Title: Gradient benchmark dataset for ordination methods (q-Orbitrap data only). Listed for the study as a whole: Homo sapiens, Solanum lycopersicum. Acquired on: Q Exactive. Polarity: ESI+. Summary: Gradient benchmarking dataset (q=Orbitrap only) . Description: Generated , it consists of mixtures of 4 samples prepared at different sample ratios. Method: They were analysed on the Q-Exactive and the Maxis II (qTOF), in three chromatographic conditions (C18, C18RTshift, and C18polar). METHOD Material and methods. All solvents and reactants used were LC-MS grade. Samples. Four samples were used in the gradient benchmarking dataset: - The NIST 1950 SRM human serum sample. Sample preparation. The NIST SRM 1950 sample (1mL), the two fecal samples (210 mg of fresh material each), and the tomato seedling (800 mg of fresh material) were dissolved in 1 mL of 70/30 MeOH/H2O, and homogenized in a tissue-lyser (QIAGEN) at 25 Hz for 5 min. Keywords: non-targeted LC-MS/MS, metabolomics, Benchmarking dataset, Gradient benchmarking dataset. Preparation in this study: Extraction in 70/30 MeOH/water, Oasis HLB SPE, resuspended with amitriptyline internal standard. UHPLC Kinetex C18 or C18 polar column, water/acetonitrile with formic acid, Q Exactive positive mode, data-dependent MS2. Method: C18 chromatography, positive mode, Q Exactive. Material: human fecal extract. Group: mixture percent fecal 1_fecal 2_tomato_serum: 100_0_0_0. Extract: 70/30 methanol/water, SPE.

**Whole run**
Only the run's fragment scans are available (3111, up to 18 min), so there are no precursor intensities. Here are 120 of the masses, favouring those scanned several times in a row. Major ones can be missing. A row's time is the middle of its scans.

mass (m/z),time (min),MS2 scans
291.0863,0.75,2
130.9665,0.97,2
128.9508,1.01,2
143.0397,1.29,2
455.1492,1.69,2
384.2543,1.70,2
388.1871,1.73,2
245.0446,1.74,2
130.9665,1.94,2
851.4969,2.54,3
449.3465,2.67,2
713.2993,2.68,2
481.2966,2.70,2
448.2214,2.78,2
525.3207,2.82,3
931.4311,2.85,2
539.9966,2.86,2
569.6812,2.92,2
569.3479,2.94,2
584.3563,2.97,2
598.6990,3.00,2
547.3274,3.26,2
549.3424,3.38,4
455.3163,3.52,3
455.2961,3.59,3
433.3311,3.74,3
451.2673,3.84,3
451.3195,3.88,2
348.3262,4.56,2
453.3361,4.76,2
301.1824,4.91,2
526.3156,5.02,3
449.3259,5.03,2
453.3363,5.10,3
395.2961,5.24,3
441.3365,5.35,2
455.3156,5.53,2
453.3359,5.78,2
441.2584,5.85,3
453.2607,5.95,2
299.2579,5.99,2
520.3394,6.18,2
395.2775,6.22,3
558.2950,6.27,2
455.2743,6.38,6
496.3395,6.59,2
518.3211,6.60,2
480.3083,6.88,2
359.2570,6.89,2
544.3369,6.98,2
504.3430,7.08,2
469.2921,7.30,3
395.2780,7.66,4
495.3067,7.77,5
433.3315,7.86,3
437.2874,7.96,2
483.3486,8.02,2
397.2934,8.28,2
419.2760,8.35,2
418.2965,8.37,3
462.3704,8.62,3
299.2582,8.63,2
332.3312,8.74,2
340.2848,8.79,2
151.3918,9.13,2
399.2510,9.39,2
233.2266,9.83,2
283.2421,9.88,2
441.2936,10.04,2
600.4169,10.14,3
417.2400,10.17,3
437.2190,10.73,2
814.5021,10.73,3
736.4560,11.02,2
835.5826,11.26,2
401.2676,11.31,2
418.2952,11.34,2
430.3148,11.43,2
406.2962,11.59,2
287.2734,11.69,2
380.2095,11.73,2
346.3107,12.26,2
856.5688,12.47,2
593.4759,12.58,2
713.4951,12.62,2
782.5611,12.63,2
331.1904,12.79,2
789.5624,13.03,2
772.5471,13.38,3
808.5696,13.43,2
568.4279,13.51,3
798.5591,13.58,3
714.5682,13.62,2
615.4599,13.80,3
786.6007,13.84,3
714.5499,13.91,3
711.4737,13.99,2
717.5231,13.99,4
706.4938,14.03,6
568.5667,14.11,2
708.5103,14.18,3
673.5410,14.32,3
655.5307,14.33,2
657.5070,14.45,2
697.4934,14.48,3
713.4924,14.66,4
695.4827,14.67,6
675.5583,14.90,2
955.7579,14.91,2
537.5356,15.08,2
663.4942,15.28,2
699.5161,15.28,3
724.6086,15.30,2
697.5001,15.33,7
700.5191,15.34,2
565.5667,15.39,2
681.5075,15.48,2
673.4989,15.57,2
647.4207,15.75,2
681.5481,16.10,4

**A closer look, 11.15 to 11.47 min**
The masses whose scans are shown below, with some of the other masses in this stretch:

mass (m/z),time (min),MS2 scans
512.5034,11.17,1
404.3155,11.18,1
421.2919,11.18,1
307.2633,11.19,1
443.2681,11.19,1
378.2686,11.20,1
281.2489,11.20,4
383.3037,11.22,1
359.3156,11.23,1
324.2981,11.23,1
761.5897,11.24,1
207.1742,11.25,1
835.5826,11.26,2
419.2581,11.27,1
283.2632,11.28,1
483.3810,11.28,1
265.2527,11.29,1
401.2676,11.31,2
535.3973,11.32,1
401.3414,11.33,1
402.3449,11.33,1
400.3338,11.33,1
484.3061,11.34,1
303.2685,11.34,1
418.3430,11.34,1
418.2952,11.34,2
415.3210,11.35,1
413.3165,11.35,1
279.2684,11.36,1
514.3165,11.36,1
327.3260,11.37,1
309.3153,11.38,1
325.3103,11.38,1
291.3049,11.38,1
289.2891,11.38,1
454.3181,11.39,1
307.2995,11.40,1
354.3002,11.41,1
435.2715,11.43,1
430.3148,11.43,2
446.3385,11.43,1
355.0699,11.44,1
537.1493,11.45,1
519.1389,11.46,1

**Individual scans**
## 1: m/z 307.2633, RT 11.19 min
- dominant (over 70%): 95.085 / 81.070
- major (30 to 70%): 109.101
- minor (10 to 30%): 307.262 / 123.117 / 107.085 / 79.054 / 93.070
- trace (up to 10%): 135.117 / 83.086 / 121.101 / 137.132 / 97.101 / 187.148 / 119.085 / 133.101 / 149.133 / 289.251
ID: C20H35O2+; most likely C20H34O2 as [M+H]+. No structure assigned. Confidence 0.95. Likely class: Fatty Acyls.
Peak formulas, by exact mass:
307.262 = C20H35O2+ precursor
149.133 = C11H17+
137.132 = C10H17+
119.085 = C9H11+
109.101 = C8H13+
107.085 = C8H11+
97.101 = C7H13+
95.085 = C7H11+
93.070 = C7H9+
83.086 = C6H11+
81.070 = C6H9+
79.054 = C6H7+

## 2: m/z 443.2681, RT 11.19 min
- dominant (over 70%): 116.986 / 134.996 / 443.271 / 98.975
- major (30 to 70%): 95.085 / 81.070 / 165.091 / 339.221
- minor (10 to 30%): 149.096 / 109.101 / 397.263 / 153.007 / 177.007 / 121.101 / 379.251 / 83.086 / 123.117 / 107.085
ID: Mass differences fit CH2O2 to 397.263, CH2O2 + H2O to 379.251. Small ions: 165.091 C10H13O2+, 149.096 C10H13O+, 109.101 C8H13+, 107.085 C8H11+, 95.085 C7H11+, 83.086 C6H11+, 81.070 C6H9+. No formula scored well. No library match.

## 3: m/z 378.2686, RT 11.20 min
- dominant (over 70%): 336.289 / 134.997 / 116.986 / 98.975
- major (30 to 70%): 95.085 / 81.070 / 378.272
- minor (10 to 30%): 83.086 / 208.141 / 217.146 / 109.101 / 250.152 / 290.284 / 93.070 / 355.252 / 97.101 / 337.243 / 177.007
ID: Small ions: 109.101 C8H13+, 97.101 C7H13+, 95.085 C7H11+, 93.070 C7H9+, 83.086 C6H11+, 81.070 C6H9+. No formula scored well. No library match.

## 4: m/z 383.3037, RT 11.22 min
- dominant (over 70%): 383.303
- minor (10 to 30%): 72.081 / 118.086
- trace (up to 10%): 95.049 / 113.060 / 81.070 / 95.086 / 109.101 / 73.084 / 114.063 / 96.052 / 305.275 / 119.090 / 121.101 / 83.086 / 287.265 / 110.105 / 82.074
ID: Small ions: 118.086 C5H12NO2+, 113.060 C6H9O2+, 109.101 C8H13+, 95.086 C7H11+, 95.049 C6H7O+, 83.086 C6H11+, 81.070 C6H9+, 72.081 C4H10N+. No formula scored well. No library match.

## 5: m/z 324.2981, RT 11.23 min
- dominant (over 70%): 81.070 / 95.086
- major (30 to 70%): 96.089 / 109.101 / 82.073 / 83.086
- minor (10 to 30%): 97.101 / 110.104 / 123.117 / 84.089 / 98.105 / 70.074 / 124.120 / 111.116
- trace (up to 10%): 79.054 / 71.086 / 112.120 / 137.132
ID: C21H39O2+; most likely C21H38O2 as [M+H]+. No structure assigned. What was isolated is the M+1 isotope of that ion. Confidence 0.71.

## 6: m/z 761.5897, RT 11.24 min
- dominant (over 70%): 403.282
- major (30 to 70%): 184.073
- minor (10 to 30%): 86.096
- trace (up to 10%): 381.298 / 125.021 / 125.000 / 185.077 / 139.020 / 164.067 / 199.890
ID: Best ion formula, uncertain: C42H83NO8P+. What was isolated is the M+1 isotope of that ion.

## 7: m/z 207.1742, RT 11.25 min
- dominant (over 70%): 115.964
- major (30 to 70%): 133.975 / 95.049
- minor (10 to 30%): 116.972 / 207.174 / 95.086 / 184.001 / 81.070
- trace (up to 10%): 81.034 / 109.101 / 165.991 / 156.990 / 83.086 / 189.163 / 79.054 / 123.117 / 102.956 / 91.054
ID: Best ion formula, uncertain: C14H23O+. Much of the strong signal is not assigned to this ion.

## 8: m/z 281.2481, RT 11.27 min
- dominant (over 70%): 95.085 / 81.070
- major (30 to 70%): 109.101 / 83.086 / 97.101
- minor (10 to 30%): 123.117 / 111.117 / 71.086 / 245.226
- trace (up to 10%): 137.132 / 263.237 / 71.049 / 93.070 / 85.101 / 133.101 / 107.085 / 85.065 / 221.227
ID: The ion is C18H33O2+. Confidence 1.00. Likely class: Fatty Acyls.
Peak formulas, by exact mass:
263.237 = C18H31O+ loss of H2O
245.226 = C18H29+ loss of 2 H2O
221.227 = C16H29+ loss of C2H4O2
137.132 = C10H17+
111.117 = C8H15+
109.101 = C8H13+
107.085 = C8H11+
97.101 = C7H13+
95.085 = C7H11+
93.070 = C7H9+
85.101 = C6H13+
85.065 = C5H9O+
83.086 = C6H11+
81.070 = C6H9+
71.086 = C5H11+
71.049 = C4H7O+

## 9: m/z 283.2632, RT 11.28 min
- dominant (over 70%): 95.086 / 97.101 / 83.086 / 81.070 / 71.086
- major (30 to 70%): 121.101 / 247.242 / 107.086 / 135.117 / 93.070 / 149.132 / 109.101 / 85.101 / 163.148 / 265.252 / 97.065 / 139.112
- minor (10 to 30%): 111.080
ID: [M+H]+ of C18H34O2. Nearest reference: FA 18:1; the fit is partial. (fatty acid).
Peak formulas, by exact mass:
265.252 = C18H33O+ loss of H2O
247.242 = C18H31+ loss of 2 H2O
149.132 = C11H17+
139.112 = C9H15O+
111.080 = C7H11O+
109.101 = C8H13+
107.086 = C8H11+
97.101 = C7H13+
97.065 = C6H9O+
95.086 = C7H11+
93.070 = C7H9+
85.101 = C6H13+
83.086 = C6H11+
81.070 = C6H9+
71.086 = C5H11+

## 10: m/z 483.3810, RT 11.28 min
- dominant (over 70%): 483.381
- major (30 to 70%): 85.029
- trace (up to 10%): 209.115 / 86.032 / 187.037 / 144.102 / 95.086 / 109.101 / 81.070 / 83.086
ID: Best ion formula, uncertain: C30H52NaO3+. Confidence 0.65.
Peak formulas, by exact mass:
483.381 = C30H52NaO3+ precursor
209.115 = C10H18NaO3+
187.037 = C9H8NaO3+
85.029 = C4H5O2+

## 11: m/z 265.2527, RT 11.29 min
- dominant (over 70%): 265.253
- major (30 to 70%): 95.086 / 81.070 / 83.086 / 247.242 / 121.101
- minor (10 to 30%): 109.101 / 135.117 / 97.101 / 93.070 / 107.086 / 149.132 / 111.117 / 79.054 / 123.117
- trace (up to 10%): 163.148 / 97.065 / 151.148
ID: The ion is C18H33O+. Confidence 1.00. Likely class: Fatty Acyls.
Peak formulas, by exact mass:
265.253 = C18H33O+ precursor
247.242 = C18H31+ loss of H2O
163.148 = C12H19+
151.148 = C11H19+
149.132 = C11H17+
111.117 = C8H15+
109.101 = C8H13+
107.086 = C8H11+
97.101 = C7H13+
97.065 = C6H9O+
95.086 = C7H11+
93.070 = C7H9+
83.086 = C6H11+
81.070 = C6H9+
79.054 = C6H7+

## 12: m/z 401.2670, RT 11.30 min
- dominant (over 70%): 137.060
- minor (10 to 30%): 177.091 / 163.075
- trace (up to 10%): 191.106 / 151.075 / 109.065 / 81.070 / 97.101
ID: Candidate ion formulas, none certain: C23H38NaO4+, score 0.34. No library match.

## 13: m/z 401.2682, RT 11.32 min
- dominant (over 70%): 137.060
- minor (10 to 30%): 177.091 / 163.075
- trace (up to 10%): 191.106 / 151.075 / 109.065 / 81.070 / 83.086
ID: Best ion formula, uncertain: C25H37O4+. This ion alone may not settle the call. Confidence 0.66.
Peak formulas, by exact mass:
191.106 = C12H15O2+
177.091 = C11H13O2+
163.075 = C10H11O2+
151.075 = C9H11O2+
137.060 = C8H9O2+
109.065 = C7H9O+

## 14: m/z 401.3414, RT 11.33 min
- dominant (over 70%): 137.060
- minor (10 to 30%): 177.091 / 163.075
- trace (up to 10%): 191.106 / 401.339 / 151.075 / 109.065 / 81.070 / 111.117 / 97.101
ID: The ion is C27H45O2+. Confidence 0.99. Likely class: Prenol lipids.
Peak formulas, by exact mass:
401.339 = C27H45O2+ precursor
191.106 = C12H15O2+
177.091 = C11H13O2+
163.075 = C10H11O2+
151.075 = C9H11O2+
137.060 = C8H9O2+
109.065 = C7H9O+
81.070 = C6H9+

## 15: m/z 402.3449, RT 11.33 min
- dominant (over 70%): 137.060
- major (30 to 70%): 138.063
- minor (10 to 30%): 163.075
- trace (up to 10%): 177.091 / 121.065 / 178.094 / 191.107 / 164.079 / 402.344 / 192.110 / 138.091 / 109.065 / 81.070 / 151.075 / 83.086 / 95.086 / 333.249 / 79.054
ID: The ion is C27H45O2+. Confidence 0.95. Likely class: Prenol lipids. What was isolated is the M+1 isotope of that ion.

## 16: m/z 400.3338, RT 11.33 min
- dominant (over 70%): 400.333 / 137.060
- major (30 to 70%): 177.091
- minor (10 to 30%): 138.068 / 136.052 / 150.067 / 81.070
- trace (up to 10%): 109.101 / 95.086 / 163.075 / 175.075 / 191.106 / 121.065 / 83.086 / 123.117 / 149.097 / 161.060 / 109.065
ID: Formula only (level 4): ion C27H44O2+; adduct uncertain.
Peak formulas, by exact mass:
400.333 = C27H44O2+ precursor
191.106 = C12H15O2+
177.091 = C11H13O2+
175.075 = C11H11O2+
163.075 = C10H11O2+
161.060 = C10H9O2+
150.067 = C9H10O2+•
149.097 = C10H13O+
138.068 = C8H10O2+•
137.060 = C8H9O2+
136.052 = C8H8O2+•
121.065 = C8H9O+
109.101 = C8H13+
109.065 = C7H9O+
95.086 = C7H11+
83.086 = C6H11+
81.070 = C6H9+

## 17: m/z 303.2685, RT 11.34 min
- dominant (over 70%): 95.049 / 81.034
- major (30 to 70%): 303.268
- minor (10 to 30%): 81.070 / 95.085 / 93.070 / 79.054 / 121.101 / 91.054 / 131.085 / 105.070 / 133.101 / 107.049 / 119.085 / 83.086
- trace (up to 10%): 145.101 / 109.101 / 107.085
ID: The ion is C21H35O+. Confidence 1.00.
Peak formulas, by exact mass:
303.268 = C21H35O+ precursor
145.101 = C11H13+
131.085 = C10H11+
119.085 = C9H11+
109.101 = C8H13+
107.085 = C8H11+
107.049 = C7H7O+
105.070 = C8H9+
95.085 = C7H11+
95.049 = C6H7O+
93.070 = C7H9+
91.054 = C7H7+
83.086 = C6H11+
81.070 = C6H9+
81.034 = C5H5O+
79.054 = C6H7+

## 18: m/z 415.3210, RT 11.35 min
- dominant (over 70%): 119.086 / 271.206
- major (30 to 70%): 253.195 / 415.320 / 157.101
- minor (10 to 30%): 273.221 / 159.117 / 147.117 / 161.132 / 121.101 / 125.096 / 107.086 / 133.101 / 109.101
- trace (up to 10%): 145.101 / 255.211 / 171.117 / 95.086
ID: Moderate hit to diosgenin, CC1CCC2(OC1)OC1CC3C4CC=C5CC(O)CCC5(C)C4CCC3(C)C1C2C; C27H42O3 as [M+H]+. The formula is firmer than the structure.
Peak formulas, by exact mass:
415.320 = C27H43O3+ precursor
271.206 = C19H27O+
253.195 = C19H25+
171.117 = C13H15+
161.132 = C12H17+
159.117 = C12H15+
157.101 = C12H13+
147.117 = C11H15+
145.101 = C11H13+
119.086 = C9H11+
109.101 = C8H13+
107.086 = C8H11+
95.086 = C7H11+

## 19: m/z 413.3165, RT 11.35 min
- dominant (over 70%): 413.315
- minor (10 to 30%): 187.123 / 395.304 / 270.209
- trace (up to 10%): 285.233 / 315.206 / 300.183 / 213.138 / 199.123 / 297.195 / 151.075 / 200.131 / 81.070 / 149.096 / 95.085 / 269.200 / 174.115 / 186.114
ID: Best ion formula, uncertain: C26H41N2O2+. Confidence 0.69.
Peak formulas, by exact mass:
413.315 = C26H41N2O2+ precursor
315.206 = C19H27N2O2+ loss of C7H14
300.183 = C18H24N2O2+•
297.195 = C19H25N2O+
285.233 = C19H29N2+
270.209 = C18H26N2+•
213.138 = C14H17N2+
200.131 = C13H16N2+•
199.123 = C13H15N2+
187.123 = C12H15N2+
151.075 = C9H11O2+
149.096 = C10H13O+
95.085 = C7H11+
81.070 = C6H9+

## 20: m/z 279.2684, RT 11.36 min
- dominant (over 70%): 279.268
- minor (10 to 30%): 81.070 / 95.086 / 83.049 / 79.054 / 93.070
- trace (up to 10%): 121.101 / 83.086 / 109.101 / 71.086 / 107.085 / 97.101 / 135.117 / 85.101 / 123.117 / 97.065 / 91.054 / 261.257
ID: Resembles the [M+H-H2O]+ spectrum of FA 18:2 (m/z 263.2369); the precursor differs by +CH4. That gives C19H35O+. The link is tentative.
Peak formulas, by exact mass:
279.268 = C19H35O+ precursor
109.101 = C8H13+
107.085 = C8H11+
97.101 = C7H13+
97.065 = C6H9O+
95.086 = C7H11+
93.070 = C7H9+
91.054 = C7H7+
85.101 = C6H13+
83.086 = C6H11+
83.049 = C5H7O+
81.070 = C6H9+
79.054 = C6H7+
71.086 = C5H11+

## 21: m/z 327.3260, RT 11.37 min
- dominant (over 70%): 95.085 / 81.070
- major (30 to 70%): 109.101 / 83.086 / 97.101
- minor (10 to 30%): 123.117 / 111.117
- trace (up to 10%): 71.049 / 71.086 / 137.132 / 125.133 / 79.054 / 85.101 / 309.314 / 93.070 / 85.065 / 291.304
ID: C21H43O2+; most likely C21H42O2 as [M+H]+. No structure assigned. Confidence 0.86.
Structure candidates for C21H42O2 [M+H]+, most likely first:
0.07 henicos-12-ene-1,2-diol, CCCCCCCCC=CCCCCCCCCCC(O)CO
0.03 10-hydroxyhenicosan-2-one, CCCCCCCCCCCC(O)CCCCCCCC(C)=O
0.90 not listed
Peak formulas, by exact mass:
137.132 = C10H17+
125.133 = C9H17+
111.117 = C8H15+
109.101 = C8H13+
97.101 = C7H13+
95.085 = C7H11+
85.101 = C6H13+
83.086 = C6H11+
81.070 = C6H9+
79.054 = C6H7+
71.086 = C5H11+
71.049 = C4H7O+

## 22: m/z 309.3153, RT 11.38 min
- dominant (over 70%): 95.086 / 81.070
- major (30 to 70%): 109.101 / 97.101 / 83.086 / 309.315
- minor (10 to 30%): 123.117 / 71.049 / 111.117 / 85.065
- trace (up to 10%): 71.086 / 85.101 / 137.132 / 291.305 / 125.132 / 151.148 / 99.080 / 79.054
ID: Comes out with scan 21, and together they fit one molecule, C21H42O2, as [M+H]+ there and [M+H-H2O]+ here. The ion is then C21H41O+.
Structure candidates for C21H40O [M+H]+, most likely first:
0.09 henicos-6-en-2-one, CCCCCCCCCCCCCCC=CCCCC(C)=O
0.04 henicos-6-en-11-one, CCCCCC=CCCCC(=O)CCCCCCCCCC
0.87 not listed
Peak formulas, by exact mass:
309.315 = C21H41O+ precursor
291.305 = C21H39+ loss of H2O
151.148 = C11H19+
137.132 = C10H17+
125.132 = C9H17+
111.117 = C8H15+
109.101 = C8H13+
99.080 = C6H11O+
97.101 = C7H13+
95.086 = C7H11+
85.101 = C6H13+
85.065 = C5H9O+
83.086 = C6H11+
81.070 = C6H9+
71.086 = C5H11+
71.049 = C4H7O+

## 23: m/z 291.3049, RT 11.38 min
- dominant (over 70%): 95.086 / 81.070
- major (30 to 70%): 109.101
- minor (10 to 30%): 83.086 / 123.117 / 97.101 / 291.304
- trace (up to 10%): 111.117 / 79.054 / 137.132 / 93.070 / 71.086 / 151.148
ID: Elutes with scan 21, and together they fit one molecule, C21H42O2, as [M+H]+ there and [M+H-2H2O]+ here. So this ion is probably C21H39+.
Peak formulas, by exact mass:
291.304 = C21H39+ precursor
137.132 = C10H17+
111.117 = C8H15+
109.101 = C8H13+
97.101 = C7H13+
95.086 = C7H11+
93.070 = C7H9+
83.086 = C6H11+
81.070 = C6H9+
79.054 = C6H7+

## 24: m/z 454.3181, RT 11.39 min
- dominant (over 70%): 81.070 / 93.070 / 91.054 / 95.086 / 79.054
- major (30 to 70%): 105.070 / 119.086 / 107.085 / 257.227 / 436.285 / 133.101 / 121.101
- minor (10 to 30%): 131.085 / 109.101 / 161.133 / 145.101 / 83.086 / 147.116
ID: Small ions: 161.133 C12H17+, 147.116 C11H15+, 145.101 C11H13+, 131.085 C10H11+, 119.086 C9H11+, 109.101 C8H13+, 107.085 C8H11+, 105.070 C8H9+, 95.086 C7H11+, 93.070 C7H9+, 91.054 C7H7+, 83.086 C6H11+, 81.070 C6H9+, 79.054 C6H7+. Commonly read as 91.054 (benzyl or tropylium), though other structures fit. No formula scored well. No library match.

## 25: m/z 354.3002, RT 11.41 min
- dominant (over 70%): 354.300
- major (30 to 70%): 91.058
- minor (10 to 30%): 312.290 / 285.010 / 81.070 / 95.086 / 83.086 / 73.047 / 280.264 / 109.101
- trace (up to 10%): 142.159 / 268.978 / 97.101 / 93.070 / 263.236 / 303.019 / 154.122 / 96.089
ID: Best ion formula, uncertain: C21H40NO3+. This ion alone may not settle the call. Confidence 0.90.
Peak formulas, by exact mass:
354.300 = C21H40NO3+ precursor
312.290 = C19H38NO2+ loss of C2H2O
280.264 = C18H34NO+ loss of C3H6O2
263.236 = C18H31O+ loss of C3H9NO2
154.122 = C9H16NO+
142.159 = C9H20N+
109.101 = C8H13+
97.101 = C7H13+
95.086 = C7H11+
93.070 = C7H9+
83.086 = C6H11+
81.070 = C6H9+

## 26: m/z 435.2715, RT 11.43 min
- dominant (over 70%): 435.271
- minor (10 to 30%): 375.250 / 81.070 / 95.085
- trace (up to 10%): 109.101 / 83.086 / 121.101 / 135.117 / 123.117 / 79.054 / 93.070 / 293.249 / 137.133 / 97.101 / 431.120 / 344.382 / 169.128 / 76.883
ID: C23H40NaO6+; most likely C23H40O6 as [M+Na]+. No structure assigned. Confidence 0.95.
Structure candidates for C23H40O6 [M+Na]+, most likely first:
0.12 2,4-diacetyloxyheptadec-16-enyl acetate, C=CCCCCCCCCCCCC(CC(COC(C)=O)OC(C)=O)OC(C)=O
0.88 not listed
Peak formulas, by exact mass:
435.271 = C23H40NaO6+ precursor
375.250 = C21H36NaO4+ loss of C2H4O2
109.101 = C8H13+
95.085 = C7H11+
93.070 = C7H9+
83.086 = C6H11+
81.070 = C6H9+
79.054 = C6H7+

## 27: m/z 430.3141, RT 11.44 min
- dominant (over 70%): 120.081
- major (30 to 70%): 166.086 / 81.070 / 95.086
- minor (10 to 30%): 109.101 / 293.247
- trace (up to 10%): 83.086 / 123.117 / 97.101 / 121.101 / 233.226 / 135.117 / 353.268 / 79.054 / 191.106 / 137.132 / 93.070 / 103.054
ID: Comes out with scan 26, and together they fit one molecule, C23H40O6, as [M+Na]+ there and [M+NH4]+ here. So this ion is probably C23H44NO6+.
Peak formulas, by exact mass:
353.268 = C21H37O4+ loss of C2H7NO2
293.247 = C19H33O2+
233.226 = C17H29+
191.106 = C12H15O2+
166.086 = C9H12NO2+
137.132 = C10H17+
109.101 = C8H13+
103.054 = C8H7+
97.101 = C7H13+
95.086 = C7H11+
93.070 = C7H9+
83.086 = C6H11+
81.070 = C6H9+
79.054 = C6H7+

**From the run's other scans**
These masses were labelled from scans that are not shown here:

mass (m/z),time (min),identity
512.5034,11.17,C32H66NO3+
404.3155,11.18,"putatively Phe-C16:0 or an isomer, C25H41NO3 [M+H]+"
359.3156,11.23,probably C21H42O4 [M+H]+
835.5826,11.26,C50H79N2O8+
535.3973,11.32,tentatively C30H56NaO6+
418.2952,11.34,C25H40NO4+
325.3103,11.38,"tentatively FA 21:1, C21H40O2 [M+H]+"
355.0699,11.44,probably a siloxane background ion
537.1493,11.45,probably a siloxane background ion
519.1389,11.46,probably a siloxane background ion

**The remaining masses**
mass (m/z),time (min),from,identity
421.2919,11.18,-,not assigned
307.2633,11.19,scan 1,probably C20H34O2 [M+H]+
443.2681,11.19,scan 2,not assigned
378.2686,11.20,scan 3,not assigned
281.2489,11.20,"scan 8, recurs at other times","C18H33O2+ (perhaps background, or a peak's tail)"
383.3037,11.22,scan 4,not assigned
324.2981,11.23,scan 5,perhaps an isotope peak of C21H39O2+
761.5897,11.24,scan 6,perhaps an isotope peak of C42H83NO8P+
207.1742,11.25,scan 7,tentatively C14H23O+ (the spectrum may be mixed)
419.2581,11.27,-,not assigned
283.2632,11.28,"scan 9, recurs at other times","tentatively FA 18:1 or an isomer, C18H34O2 [M+H]+ (perhaps background, or a peak's tail)"
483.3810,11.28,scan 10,tentatively C30H52NaO3+
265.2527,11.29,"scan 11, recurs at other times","C18H33O+ (perhaps background, or a peak's tail)"
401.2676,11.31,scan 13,tentatively C25H37O4+
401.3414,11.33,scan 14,C27H45O2+
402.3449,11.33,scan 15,perhaps an isotope peak of C27H45O2+
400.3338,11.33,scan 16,C27H44O2+
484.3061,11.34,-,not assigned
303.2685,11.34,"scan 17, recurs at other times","C21H35O+ (perhaps background, or a peak's tail)"
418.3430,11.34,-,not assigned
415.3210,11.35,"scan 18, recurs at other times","tentatively diosgenin or an isomer, C27H42O3 [M+H]+ (perhaps background, or a peak's tail)"
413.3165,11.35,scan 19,tentatively C26H41N2O2+
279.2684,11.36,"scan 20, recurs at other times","C19H35O+ (perhaps background, or a peak's tail)"
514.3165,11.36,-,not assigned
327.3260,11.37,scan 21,probably C21H42O2 [M+H]+
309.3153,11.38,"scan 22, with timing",probably [M+H-H2O]+ of the molecule that gives 327.3260 (C21H42O2)
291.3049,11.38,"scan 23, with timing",probably [M+H-2H2O]+ of the molecule that gives 327.3260 (C21H42O2)
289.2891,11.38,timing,probably [M+H-2H2O]+ of the molecule that gives 325.3103 (tentatively FA 21:1)
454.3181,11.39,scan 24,not assigned
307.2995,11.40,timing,probably [M+H-H2O]+ of the molecule that gives 325.3103 (tentatively FA 21:1)
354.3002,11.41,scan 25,tentatively C21H40NO3+
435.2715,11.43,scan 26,probably C23H40O6 [M+Na]+
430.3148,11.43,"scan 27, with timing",probably [M+NH4]+ of the molecule that gives 435.2715 (C23H40O6)
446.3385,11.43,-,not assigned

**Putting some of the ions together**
- At 11.37 min, 3 masses probably come from one molecule, C21H42O2: 327.3260 [M+H]+, 309.3153 [M+H-H2O]+ and 291.3049 [M+H-2H2O]+.
- At 11.38 min, 3 masses probably come from one molecule, tentatively FA 21:1 (C21H40O2): 325.3103 [M+H]+, 307.2995 [M+H-H2O]+ and 289.2891 [M+H-2H2O]+.
- At 11.43 min, 2 masses probably come from one molecule, C23H40O6: 435.2715 [M+Na]+ and 430.3148 [M+NH4]+.